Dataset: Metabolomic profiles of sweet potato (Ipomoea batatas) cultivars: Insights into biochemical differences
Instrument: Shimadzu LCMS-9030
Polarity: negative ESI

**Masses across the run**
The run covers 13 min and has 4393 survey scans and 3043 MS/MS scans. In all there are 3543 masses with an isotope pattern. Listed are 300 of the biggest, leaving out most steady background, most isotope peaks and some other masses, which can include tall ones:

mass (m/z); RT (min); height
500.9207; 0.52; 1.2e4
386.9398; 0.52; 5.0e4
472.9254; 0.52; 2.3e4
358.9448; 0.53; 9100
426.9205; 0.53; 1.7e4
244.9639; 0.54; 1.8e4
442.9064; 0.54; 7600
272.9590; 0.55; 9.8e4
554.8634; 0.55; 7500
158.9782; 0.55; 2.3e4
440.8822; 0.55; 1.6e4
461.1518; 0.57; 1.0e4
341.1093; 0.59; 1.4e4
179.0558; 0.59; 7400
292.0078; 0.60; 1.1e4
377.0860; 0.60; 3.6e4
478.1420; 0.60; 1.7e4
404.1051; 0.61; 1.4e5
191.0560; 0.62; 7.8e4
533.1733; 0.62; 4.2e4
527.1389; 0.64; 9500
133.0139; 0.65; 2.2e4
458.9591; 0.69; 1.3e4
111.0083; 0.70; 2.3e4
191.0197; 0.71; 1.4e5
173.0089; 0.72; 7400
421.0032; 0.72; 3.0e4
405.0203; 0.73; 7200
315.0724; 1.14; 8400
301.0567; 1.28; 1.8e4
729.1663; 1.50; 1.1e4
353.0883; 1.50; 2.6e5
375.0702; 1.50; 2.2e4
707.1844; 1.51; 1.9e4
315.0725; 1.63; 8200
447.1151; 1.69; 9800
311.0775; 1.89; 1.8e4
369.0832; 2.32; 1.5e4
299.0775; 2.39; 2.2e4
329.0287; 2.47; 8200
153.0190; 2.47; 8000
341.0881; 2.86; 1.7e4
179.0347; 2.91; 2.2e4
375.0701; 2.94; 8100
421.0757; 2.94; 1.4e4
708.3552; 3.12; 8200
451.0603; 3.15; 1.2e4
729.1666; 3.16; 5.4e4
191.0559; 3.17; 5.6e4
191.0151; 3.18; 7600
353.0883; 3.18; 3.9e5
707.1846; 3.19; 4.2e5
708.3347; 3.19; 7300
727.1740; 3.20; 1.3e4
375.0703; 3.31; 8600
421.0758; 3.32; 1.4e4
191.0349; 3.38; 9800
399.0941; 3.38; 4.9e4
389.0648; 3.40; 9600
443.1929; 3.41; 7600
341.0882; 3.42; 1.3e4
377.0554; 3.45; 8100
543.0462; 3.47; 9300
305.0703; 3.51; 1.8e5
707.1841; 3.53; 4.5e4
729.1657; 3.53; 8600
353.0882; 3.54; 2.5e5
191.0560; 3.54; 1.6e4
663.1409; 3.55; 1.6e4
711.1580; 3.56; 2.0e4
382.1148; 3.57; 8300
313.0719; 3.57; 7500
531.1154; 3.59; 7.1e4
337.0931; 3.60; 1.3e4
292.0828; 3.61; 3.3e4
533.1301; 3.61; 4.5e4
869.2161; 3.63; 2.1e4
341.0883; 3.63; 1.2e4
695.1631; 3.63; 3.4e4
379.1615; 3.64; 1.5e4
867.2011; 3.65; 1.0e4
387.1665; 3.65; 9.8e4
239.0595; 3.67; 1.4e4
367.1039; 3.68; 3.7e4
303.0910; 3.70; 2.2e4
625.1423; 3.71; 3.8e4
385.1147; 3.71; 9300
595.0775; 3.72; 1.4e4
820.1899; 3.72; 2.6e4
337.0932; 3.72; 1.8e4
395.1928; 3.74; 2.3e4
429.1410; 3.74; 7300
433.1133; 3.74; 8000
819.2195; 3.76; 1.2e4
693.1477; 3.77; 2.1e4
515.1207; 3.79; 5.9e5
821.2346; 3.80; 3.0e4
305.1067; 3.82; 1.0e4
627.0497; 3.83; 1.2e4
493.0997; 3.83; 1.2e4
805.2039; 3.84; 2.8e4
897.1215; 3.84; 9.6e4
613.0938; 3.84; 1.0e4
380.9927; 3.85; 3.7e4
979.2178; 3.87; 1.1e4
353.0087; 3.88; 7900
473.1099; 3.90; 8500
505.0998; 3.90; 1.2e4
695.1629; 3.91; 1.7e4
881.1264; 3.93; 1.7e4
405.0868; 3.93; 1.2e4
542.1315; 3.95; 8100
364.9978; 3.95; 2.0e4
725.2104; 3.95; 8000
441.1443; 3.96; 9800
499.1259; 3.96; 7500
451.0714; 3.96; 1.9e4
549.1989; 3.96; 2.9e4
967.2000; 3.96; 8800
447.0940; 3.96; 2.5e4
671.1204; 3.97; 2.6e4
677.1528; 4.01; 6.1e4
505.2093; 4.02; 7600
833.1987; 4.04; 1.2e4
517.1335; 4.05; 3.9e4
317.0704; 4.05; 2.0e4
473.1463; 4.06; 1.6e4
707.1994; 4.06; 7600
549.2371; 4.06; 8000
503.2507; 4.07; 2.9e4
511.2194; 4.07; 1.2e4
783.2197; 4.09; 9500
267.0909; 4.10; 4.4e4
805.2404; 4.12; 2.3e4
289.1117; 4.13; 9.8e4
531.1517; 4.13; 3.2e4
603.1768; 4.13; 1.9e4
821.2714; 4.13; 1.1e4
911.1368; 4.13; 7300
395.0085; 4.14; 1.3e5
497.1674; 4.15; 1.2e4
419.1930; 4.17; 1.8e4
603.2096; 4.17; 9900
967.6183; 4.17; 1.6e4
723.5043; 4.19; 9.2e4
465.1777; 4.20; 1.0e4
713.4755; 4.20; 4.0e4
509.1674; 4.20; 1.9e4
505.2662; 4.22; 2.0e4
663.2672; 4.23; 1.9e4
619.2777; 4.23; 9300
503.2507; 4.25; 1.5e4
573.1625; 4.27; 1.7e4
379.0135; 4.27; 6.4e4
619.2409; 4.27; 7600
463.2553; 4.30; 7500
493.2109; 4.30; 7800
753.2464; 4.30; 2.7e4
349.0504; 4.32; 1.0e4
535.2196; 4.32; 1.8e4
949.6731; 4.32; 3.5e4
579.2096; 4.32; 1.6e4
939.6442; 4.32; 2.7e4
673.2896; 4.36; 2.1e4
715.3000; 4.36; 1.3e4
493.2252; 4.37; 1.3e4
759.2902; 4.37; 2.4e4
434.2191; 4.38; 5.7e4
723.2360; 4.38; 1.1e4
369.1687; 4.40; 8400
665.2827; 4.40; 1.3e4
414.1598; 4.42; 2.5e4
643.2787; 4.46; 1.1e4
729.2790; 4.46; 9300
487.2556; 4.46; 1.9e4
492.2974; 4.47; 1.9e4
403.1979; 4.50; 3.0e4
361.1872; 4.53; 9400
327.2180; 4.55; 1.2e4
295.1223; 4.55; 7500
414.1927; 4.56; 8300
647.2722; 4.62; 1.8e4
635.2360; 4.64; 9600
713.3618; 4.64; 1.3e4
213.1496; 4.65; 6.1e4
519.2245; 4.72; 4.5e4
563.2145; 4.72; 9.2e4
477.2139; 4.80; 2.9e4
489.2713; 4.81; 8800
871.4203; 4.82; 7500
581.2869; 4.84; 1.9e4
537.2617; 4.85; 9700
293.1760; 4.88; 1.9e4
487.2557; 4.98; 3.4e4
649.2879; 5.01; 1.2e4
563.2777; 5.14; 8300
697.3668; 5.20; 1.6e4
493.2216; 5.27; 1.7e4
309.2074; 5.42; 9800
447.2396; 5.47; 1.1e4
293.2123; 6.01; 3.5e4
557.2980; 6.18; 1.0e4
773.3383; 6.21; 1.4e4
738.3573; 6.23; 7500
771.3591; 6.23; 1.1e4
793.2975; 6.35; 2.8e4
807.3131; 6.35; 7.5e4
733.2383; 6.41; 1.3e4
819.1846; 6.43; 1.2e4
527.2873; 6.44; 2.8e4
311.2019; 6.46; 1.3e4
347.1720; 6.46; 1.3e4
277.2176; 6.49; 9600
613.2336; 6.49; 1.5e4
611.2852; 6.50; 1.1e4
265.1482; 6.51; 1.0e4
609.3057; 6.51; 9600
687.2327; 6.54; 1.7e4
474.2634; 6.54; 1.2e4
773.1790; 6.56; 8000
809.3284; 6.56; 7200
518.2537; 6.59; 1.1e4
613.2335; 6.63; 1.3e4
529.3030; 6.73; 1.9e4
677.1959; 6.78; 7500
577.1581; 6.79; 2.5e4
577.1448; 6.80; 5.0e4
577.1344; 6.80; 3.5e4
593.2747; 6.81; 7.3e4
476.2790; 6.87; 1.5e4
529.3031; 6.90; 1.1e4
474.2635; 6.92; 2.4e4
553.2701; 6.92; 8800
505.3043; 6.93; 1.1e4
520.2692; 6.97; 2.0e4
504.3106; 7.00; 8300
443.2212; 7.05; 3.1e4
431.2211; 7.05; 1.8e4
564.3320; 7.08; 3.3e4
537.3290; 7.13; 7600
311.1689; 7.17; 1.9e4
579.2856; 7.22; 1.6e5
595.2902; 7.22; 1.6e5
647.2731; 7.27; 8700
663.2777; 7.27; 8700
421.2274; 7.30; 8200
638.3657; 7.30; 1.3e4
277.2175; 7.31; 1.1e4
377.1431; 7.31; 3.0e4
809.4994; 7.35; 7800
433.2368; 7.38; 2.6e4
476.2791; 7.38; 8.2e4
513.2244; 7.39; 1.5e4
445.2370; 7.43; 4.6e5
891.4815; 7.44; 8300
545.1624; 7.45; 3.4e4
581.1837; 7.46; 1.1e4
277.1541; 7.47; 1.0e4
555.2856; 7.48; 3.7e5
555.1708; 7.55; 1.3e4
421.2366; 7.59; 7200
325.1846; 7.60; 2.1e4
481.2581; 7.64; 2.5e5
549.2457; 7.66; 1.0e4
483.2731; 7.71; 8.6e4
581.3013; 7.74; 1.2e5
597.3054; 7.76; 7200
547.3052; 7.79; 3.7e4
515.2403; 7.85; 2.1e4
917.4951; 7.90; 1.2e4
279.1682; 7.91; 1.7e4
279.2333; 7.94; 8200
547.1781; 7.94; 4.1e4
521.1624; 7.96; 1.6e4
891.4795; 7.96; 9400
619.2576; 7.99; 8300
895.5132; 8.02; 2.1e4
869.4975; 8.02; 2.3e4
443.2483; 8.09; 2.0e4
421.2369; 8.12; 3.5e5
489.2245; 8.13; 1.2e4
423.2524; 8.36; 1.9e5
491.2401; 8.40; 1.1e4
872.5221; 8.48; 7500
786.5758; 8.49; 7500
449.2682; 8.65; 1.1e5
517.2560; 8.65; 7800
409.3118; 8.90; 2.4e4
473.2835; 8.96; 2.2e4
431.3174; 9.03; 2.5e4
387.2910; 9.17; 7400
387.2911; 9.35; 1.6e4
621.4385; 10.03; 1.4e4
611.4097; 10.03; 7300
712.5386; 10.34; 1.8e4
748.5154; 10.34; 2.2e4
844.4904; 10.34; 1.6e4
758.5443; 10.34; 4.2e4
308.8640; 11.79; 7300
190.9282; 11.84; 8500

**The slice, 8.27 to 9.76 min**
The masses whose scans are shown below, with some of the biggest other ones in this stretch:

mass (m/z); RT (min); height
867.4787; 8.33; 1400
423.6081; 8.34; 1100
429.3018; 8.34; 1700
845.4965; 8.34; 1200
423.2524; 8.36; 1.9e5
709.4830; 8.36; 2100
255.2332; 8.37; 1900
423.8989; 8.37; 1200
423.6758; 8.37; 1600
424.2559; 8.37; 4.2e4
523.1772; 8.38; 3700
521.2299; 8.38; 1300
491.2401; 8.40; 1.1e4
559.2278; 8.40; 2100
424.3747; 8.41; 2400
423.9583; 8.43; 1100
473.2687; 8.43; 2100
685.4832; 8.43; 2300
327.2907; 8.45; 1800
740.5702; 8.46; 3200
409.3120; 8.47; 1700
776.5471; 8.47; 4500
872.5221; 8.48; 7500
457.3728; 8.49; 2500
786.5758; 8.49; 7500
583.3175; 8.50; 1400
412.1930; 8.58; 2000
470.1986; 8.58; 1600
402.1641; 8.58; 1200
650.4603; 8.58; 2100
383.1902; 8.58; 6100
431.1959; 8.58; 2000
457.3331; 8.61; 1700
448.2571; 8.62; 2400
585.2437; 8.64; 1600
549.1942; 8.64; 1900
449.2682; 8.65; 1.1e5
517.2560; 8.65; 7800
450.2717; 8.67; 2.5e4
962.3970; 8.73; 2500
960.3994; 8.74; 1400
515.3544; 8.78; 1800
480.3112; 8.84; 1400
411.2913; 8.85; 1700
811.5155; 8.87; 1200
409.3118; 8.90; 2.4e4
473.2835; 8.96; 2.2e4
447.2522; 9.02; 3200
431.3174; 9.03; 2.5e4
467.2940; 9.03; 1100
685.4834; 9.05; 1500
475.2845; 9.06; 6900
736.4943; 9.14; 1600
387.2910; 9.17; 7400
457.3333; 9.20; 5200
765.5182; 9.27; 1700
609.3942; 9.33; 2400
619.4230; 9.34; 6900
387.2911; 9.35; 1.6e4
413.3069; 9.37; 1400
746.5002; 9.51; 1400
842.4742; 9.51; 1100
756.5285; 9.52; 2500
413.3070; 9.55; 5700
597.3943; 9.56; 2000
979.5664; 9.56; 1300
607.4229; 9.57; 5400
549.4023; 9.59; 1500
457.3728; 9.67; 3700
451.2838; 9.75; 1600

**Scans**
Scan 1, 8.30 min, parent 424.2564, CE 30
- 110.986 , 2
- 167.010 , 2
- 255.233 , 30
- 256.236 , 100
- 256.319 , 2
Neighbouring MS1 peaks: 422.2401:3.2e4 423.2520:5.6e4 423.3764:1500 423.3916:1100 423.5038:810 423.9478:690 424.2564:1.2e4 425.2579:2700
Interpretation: Ion formula probably C20H40O7P-. What was isolated is the M+1 isotope of that ion.

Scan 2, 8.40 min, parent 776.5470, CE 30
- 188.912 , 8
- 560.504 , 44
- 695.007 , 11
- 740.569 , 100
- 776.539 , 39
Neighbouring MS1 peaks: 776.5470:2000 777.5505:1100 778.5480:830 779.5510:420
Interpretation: A weak lead: HexCer 36:2;O3, C42H79NO9, [M+Cl]-. Another ion of the same compound would help confirm this. Estimated probability 0.57.
Fragment ions:
560.504 C36H66NO3-
740.569 C42H78NO9- (loss of HCl)
776.539 precursor

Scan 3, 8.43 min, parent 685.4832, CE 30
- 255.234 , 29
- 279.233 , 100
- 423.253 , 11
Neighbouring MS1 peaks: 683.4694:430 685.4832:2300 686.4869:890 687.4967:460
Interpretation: CCCCCC=CCC=CCCCCCCCC(=O)OC(COC(=O)CCCCCCCCCCCCCCC)COP(=O)(O)OC or a close isomer (C38H71O8P, [M-H]-). Estimated probability 0.96. Likely class: Glycerophospholipids.
Ranked candidates for C38H71O8P [M-H]-:
0.16 CCCCCC=CCC=CCCCCCCCC(=O)OC(COC(=O)CCCCCCCCCCCCCCC)COP(=O)(O)OC
0.05 CCCCCCCC=CCCCCCCCC(=O)OCC(COP(=O)(O)OC)OC(=O)CCCCCCCC=CCCCCCCC
0.04 CCCCCCC=CCC=CCCCCCCCC(=O)OC(COC(=O)CCCCCCCCCCCCCC)COP(=O)(O)OC
0.03 CCCCCC=CCC=CCCCCCCCC(=O)OCC(COP(=O)(O)OC)OC(=O)CCCCCCCCCCCCCCC (in silico)
0.72 not listed
Fragment ions:
279.233 C18H31O2-

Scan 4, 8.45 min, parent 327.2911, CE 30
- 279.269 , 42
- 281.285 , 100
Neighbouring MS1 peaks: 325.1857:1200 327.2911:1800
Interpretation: Composition C20H39O3-; not identified further. Estimated probability 1.00. Likely class: Fatty Acyls.
Fragment ions:
279.269 C19H35O- (loss of CH4O2)
281.285 C19H37O- (loss of CH2O2)

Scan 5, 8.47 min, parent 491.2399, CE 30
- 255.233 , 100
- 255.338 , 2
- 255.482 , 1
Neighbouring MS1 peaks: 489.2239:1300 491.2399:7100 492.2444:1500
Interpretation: Composition C21H41NaO9P-; not identified further. Estimated probability 0.95. Likely class: Glycerophospholipids. Another ion of the same compound would help confirm this.
Fragment ions:
255.233 C16H31O2-

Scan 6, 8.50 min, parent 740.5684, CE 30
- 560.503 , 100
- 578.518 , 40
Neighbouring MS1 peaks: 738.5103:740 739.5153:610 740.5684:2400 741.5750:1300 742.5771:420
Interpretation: Appears at about the same time as scan 2, and together they fit one molecule, C42H79NO9, as [M+Cl]- there and [M-H]- here. That would make the ion C42H78NO9-.
Fragment ions:
560.503 C36H66NO3-

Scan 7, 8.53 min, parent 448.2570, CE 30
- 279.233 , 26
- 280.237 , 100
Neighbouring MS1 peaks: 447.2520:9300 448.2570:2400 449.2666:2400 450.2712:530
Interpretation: Ion formula probably C22H40O7P-. What was isolated is the M+1 isotope of that ion.

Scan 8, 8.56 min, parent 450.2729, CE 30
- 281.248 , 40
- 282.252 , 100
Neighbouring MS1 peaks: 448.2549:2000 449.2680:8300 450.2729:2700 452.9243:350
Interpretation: Composition C22H42O7P-; not identified further. What was isolated is the M+1 isotope of that ion.

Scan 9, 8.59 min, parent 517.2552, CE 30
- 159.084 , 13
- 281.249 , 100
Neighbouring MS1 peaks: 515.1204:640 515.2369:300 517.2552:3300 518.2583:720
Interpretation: Ion C23H43NaO9P-, likely [M-H+HCOONa]- of C22H43O7P; structure open. Estimated probability 0.93. Likely class: Glycerophospholipids. Another ion of the same compound would help confirm this.
Fragment ions:
281.249 C18H33O2-

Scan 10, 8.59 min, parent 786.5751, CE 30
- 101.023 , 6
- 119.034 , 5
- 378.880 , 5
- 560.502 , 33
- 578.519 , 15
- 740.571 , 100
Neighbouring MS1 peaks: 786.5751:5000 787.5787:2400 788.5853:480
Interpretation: Elutes with scan 2, and together they fit one molecule, C42H79NO9, as [M+Cl]- there and [M+HCOO]- here. That would make the ion C43H80NO11-.

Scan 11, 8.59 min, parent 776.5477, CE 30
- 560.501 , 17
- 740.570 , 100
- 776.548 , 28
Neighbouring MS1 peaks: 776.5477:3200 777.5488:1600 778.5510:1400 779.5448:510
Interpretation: A weak lead: HexCer 36:2;O3, C42H79NO9, [M+Cl]-. Estimated probability 0.57.
Fragment ions:
740.570 C42H78NO9- (loss of HCl)
776.548 precursor

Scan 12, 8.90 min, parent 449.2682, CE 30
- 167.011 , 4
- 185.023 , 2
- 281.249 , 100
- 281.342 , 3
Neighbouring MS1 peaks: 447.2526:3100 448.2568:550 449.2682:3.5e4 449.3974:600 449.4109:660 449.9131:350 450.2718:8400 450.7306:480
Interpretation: This mass peaks at the same time as that of scan 9, and the two masses fit one molecule, C22H43O7P, as [M-H+HCOONa]- there and [M-H]- here. That would make the ion C22H42O7P-.
Ranked candidates for C22H43O7P [M-H]-:
0.47 CCCCCCCCC=CCCCCCCCC(=O)OCC(O)COP(=O)(O)OC
0.17 CCCCCCCCC=CCCCCCCCC(=O)OC(CO)COP(=O)(O)OC
0.04 (2-methoxy-3-phosphonooxypropyl) (Z)-octadec-9-enoate, CCCCCCCCC=CCCCCCCCC(=O)OCC(COP(=O)(O)O)OC
0.32 not listed
Fragment ions:
281.249 C18H33O2-

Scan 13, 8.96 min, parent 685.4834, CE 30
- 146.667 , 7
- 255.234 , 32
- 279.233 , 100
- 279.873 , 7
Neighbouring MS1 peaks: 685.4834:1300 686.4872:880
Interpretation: Likely CCCCCC=CCC=CCCCCCCCC(=O)OC(COC(=O)CCCCCCCCCCCCCCC)COP(=O)(O)OC or a close isomer (C38H71O8P, [M-H]-). Estimated probability 0.81. Likely class: Glycerophospholipids.
Ranked candidates for C38H71O8P [M-H]-:
0.47 CCCCCC=CCC=CCCCCCCCC(=O)OC(COC(=O)CCCCCCCCCCCCCCC)COP(=O)(O)OC
0.53 not listed
Fragment ions:
279.233 C18H31O2-

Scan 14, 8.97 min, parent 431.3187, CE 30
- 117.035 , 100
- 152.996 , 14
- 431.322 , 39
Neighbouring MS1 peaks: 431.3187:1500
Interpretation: Ion C27H43O4-, likely [M-H]- of C27H44O4; structure open. A better scan would help confirm this. Estimated probability 0.92.
Fragment ions:
117.035 C8H5O-

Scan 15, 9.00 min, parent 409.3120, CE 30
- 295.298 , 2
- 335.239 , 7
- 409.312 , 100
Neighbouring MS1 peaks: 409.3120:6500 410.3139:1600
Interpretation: Ion C28H41O2-, likely [M-H]- of C28H42O2; structure open. A better scan would help confirm this. Estimated probability 0.79.
Fragment ions:
335.239 C24H31O- (loss of C4H10O)
409.312 precursor

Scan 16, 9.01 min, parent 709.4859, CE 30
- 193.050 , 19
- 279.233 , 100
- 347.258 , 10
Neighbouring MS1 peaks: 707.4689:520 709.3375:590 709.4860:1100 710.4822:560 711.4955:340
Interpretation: Ion C40H70O8P-, likely [M-H]- of C40H71O8P; structure open. Estimated probability 0.92. Likely class: Glycerophospholipids. A better scan would help confirm this.
Ranked candidates for C40H71O8P [M-H]-:
0.24 CCCCCC=CCC=CCCCCCCCC(=O)OCC(COP(=O)(O)OC)OC(=O)CCCCCCCC=CCC=CCCCCC
0.11 CCCCC=CCC=CCCCCCCCC(=O)OCC(COP(=O)(O)OCC)OC(=O)CCCCCCCC=CCC=CCCCCC
0.08 CCC=CCC=CCC=CCCCCCCCCCC(=O)OC(COC(=O)CCCCCCCC=CCCCCCC)COP(=O)(O)OC
0.04 CCCC=CCC=CCCCCCCCC(=O)OCC(COP(=O)(O)OCCC)OC(=O)CCCCCCCC=CCC=CCCCCC
0.53 not listed
Fragment ions:
193.050 C10H9O4-
279.233 C18H31O2-
347.258 C22H35O3-

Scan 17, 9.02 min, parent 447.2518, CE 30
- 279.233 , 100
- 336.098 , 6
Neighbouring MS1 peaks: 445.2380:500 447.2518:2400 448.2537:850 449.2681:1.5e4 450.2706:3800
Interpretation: Ion formula probably C22H40O7P-. Possibly formed in the source. Estimated probability 0.72.
Fragment ions:
279.233 C18H31O2-

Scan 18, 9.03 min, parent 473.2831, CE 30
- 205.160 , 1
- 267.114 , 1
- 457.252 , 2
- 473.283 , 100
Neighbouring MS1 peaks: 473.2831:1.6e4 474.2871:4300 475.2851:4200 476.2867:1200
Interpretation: Composition C28H42O4P-; not identified further. Estimated probability 0.99.
Fragment ions:
205.160 C14H21O-
267.114 C14H20O3P-
457.252 C27H38O4P- (loss of CH4)
473.283 precursor

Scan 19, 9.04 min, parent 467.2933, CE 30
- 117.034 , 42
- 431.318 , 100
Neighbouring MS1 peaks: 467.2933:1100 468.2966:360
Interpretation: Comes out with scan 14, and the two masses fit one molecule, C27H44O4, as [M-H]- there and [M+Cl]- here. That would make the ion C27H44ClO4-.

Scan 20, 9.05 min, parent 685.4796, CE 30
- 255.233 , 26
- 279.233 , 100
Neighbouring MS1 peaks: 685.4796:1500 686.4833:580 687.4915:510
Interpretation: Ion C38H70O8P-, likely [M-H]- of C38H71O8P; structure open. Estimated probability 0.98. Likely class: Glycerophospholipids.
Fragment ions:
255.233 C16H31O2-
279.233 C18H31O2-

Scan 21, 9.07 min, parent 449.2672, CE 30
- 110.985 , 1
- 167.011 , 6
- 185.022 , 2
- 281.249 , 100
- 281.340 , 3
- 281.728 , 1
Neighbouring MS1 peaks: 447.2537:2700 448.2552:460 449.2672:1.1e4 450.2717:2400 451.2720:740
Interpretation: This mass peaks at the same time as that of scan 9, and the two masses fit one molecule, C22H43O7P, as [M-H+HCOONa]- there and [M-H]- here. That would make the ion C22H42O7P-.
Ranked candidates for C22H43O7P [M-H]-:
0.47 CCCCCCCCC=CCCCCCCCC(=O)OCC(O)COP(=O)(O)OC
0.17 CCCCCCCCC=CCCCCCCCC(=O)OC(CO)COP(=O)(O)OC
0.04 (2-methoxy-3-phosphonooxypropyl) (Z)-octadec-9-enoate, CCCCCCCCC=CCCCCCCCC(=O)OCC(COP(=O)(O)O)OC
0.32 not listed
Fragment ions:
167.011 C4H8O5P-
281.249 C18H33O2-

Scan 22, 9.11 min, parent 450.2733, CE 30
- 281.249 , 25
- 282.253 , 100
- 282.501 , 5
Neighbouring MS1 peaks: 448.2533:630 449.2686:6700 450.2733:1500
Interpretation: Composition C22H42O7P-; not identified further. What was isolated is the M+1 isotope of that ion.

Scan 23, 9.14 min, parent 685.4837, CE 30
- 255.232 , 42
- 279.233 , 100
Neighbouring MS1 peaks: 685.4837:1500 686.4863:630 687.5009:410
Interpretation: Ion C38H70O8P-, likely [M-H]- of C38H71O8P; structure open. Estimated probability 0.98. Likely class: Glycerophospholipids.
Fragment ions:
255.232 C16H31O2-
279.233 C18H31O2-

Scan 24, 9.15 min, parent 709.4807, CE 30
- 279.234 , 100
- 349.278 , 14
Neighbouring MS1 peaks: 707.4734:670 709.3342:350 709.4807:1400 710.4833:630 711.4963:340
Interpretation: Ion formula probably C40H70O8P-. A better scan would help confirm this.

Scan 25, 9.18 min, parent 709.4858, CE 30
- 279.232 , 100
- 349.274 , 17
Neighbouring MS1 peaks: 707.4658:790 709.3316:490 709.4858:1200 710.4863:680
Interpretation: Ion C40H70O8P-, likely [M-H]- of C40H71O8P; structure open. Estimated probability 0.79. Likely class: Glycerophospholipids. A better scan would help confirm this.
Fragment ions:
279.232 C18H31O2-
349.274 C22H37O3-

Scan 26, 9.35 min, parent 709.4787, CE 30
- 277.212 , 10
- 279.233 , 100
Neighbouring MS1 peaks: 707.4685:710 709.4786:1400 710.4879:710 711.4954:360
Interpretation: Ion C40H70O8P-, likely [M-H]- of C40H71O8P; structure open. Estimated probability 0.98. Likely class: Glycerophospholipids.
Ranked candidates for C40H71O8P [M-H]-:
0.25 CCC=CCC=CCC=CCCCCCCCC(=O)OC(COC(=O)CCCCCCCC=CCCCCCCCC)COP(=O)(O)OC
0.07 CCC=CCC=CCC=CCCCCCCCCCC(=O)OC(COC(=O)CCCCCCCC=CCCCCCC)COP(=O)(O)OC
0.06 CCCCC=CCC=CCCCCCCCC(=O)OCC(COP(=O)(O)OCC)OC(=O)CCCCCCCC=CCC=CCCCCC
0.04 CCCC=CCC=CCCCCCCCC(=O)OCC(COP(=O)(O)OCCC)OC(=O)CCCCCCCC=CCC=CCCCCC
0.58 not listed
Fragment ions:
279.233 C18H31O2-

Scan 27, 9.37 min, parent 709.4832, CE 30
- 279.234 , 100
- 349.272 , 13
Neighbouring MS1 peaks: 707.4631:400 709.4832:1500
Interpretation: Composition C40H70O8P-; not identified further. A better scan would help confirm this.

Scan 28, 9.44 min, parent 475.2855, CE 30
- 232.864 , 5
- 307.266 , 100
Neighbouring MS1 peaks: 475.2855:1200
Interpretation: Ion formula probably C24H44O7P-. A better scan would help confirm this.

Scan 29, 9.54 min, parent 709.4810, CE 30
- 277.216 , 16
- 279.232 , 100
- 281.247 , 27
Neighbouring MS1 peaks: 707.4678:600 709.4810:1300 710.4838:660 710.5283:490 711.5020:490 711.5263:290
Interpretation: Ion C40H70O8P-, likely [M-H]- of C40H71O8P; structure open. Estimated probability 0.98. Likely class: Glycerophospholipids.
Ranked candidates for C40H71O8P [M-H]-:
0.25 CCC=CCC=CCC=CCCCCCCCC(=O)OC(COC(=O)CCCCCCCC=CCCCCCCCC)COP(=O)(O)OC
0.07 CCC=CCC=CCC=CCCCCCCCCCC(=O)OC(COC(=O)CCCCCCCC=CCCCCCC)COP(=O)(O)OC
0.06 CCCCC=CCC=CCCCCCCCC(=O)OCC(COP(=O)(O)OCC)OC(=O)CCCCCCCC=CCC=CCCCCC
0.04 CCCC=CCC=CCCCCCCCC(=O)OCC(COP(=O)(O)OCCC)OC(=O)CCCCCCCC=CCC=CCCCCC
0.58 not listed
Fragment ions:
277.216 C18H29O2-
279.232 C18H31O2-

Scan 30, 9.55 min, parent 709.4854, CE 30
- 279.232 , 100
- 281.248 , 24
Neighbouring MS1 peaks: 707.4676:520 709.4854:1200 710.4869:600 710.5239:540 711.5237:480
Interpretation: Ion C40H70O8P-, likely [M-H]- of C40H71O8P; structure open. Estimated probability 0.98. Likely class: Glycerophospholipids.
Ranked candidates for C40H71O8P [M-H]-:
0.25 CCC=CCC=CCC=CCCCCCCCC(=O)OC(COC(=O)CCCCCCCC=CCCCCCCCC)COP(=O)(O)OC
0.07 CCC=CCC=CCC=CCCCCCCCCCC(=O)OC(COC(=O)CCCCCCCC=CCCCCCC)COP(=O)(O)OC
0.06 CCCCC=CCC=CCCCCCCCC(=O)OCC(COP(=O)(O)OCC)OC(=O)CCCCCCCC=CCC=CCCCCC
0.04 CCCC=CCC=CCCCCCCCC(=O)OCC(COP(=O)(O)OCCC)OC(=O)CCCCCCCC=CCC=CCCCCC
0.58 not listed
Fragment ions:
279.232 C18H31O2-
281.248 C18H33O2-

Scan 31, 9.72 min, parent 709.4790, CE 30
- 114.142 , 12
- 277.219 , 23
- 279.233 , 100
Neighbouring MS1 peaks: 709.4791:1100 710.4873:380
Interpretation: Ion C40H70O8P-, likely [M-H]- of C40H71O8P; structure open. Estimated probability 0.75. Likely class: Glycerophospholipids. A better scan would help confirm this.
Ranked candidates for C40H71O8P [M-H]-:
0.23 CCCCCC=CCC=CCCCCCCCC(=O)OCC(COP(=O)(O)OC)OC(=O)CCCCCCCC=CCC=CCCCCC
0.11 CCCCC=CCC=CCCCCCCCC(=O)OCC(COP(=O)(O)OCC)OC(=O)CCCCCCCC=CCC=CCCCCC
0.04 CCCC=CCC=CCCCCCCCC(=O)OCC(COP(=O)(O)OCCC)OC(=O)CCCCCCCC=CCC=CCCCCC
0.62 not listed
Fragment ions:
279.233 C18H31O2-

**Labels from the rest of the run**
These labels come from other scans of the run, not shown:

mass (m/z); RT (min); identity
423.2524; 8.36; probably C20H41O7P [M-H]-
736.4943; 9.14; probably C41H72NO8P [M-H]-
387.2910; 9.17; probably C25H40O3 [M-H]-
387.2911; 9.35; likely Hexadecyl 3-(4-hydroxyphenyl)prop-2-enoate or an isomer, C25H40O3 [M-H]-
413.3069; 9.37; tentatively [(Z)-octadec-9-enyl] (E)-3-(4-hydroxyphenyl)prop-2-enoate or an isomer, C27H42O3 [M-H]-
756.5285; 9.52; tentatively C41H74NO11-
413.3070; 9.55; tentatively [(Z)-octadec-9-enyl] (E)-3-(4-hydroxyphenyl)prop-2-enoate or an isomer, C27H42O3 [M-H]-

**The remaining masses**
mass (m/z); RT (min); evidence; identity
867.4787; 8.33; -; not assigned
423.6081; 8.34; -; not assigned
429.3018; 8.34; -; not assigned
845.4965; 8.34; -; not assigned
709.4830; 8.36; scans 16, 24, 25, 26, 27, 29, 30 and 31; probably C40H71O8P [M-H]-
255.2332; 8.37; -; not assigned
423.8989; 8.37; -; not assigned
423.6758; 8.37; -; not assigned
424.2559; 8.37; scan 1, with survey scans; probably an isotope peak of 423.2524
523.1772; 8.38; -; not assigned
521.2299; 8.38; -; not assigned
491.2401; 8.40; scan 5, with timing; probably [M-H+HCOONa]- of the molecule that gives 423.2524 (C20H41O7P)
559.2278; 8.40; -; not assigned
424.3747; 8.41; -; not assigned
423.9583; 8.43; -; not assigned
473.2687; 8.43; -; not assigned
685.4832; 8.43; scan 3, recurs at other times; CCCCCC=CCC=CCCCCCCCC(=O)OC(COC(=O)CCCCCCCCCCCCCCC)COP(=O)(O)OC or an isomer, C38H71O8P [M-H]- (perhaps background, or a peak's tail)
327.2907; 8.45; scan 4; C20H39O3-
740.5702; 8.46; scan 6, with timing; probably [M-H]- of the molecule that gives 776.5471 (tentatively HexCer 36:2;O3)
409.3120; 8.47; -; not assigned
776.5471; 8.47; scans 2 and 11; tentatively HexCer 36:2;O3, C42H79NO9 [M+Cl]-
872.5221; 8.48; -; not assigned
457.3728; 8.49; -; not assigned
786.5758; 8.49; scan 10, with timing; probably [M+HCOO]- of the molecule that gives 776.5471 (tentatively HexCer 36:2;O3)
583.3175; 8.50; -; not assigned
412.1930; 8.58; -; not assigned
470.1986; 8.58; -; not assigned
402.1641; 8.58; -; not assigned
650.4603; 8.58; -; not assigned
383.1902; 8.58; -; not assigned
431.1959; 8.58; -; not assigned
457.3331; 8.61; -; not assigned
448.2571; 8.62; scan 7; perhaps an isotope peak of C22H40O7P-
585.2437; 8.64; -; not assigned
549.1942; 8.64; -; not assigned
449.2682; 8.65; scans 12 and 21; probably C22H43O7P [M-H]-
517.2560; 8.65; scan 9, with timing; probably [M-H+HCOONa]- of the molecule that gives 449.2682 (C22H43O7P)
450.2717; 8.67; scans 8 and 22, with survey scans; probably an isotope peak of 449.2682
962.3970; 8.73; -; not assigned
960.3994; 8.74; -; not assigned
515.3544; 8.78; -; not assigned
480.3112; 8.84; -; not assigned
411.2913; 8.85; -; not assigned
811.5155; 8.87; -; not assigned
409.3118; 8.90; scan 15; probably C28H42O2 [M-H]-
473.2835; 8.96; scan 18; C28H42O4P-
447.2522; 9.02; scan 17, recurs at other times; tentatively C22H40O7P- (perhaps background, or a peak's tail)
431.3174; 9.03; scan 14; probably C27H44O4 [M-H]-
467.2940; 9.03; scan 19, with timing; probably [M+Cl]- of the molecule that gives 431.3174 (C27H44O4)
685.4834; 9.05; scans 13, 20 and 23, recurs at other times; likely CCCCCC=CCC=CCCCCCCCC(=O)OC(COC(=O)CCCCCCCCCCCCCCC)COP(=O)(O)OC or an isomer, C38H71O8P [M-H]- (perhaps background, or a peak's tail)
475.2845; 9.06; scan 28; tentatively C24H44O7P-
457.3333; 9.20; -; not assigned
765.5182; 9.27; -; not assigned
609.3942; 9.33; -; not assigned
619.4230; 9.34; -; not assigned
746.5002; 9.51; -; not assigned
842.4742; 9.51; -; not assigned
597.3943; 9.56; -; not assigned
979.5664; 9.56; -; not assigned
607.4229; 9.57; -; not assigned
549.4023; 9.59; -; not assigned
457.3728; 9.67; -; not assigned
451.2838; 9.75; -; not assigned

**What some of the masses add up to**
- At 8.36 min, 2 masses probably come from one molecule, C20H41O7P: 423.2524 [M-H]- and 491.2401 [M-H+HCOONa]-.
- At 8.47 min, 3 masses probably come from one molecule, tentatively HexCer 36:2;O3 (C42H79NO9): 776.5471 [M+Cl]-, 740.5702 [M-H]- and 786.5758 [M+HCOO]-.
- At 8.65 min, 2 masses probably come from one molecule, C22H43O7P: 449.2682 [M-H]- and 517.2560 [M-H+HCOONa]-.
- At 9.03 min, 2 masses probably come from one molecule, C27H44O4: 431.3174 [M-H]- and 467.2940 [M+Cl]-.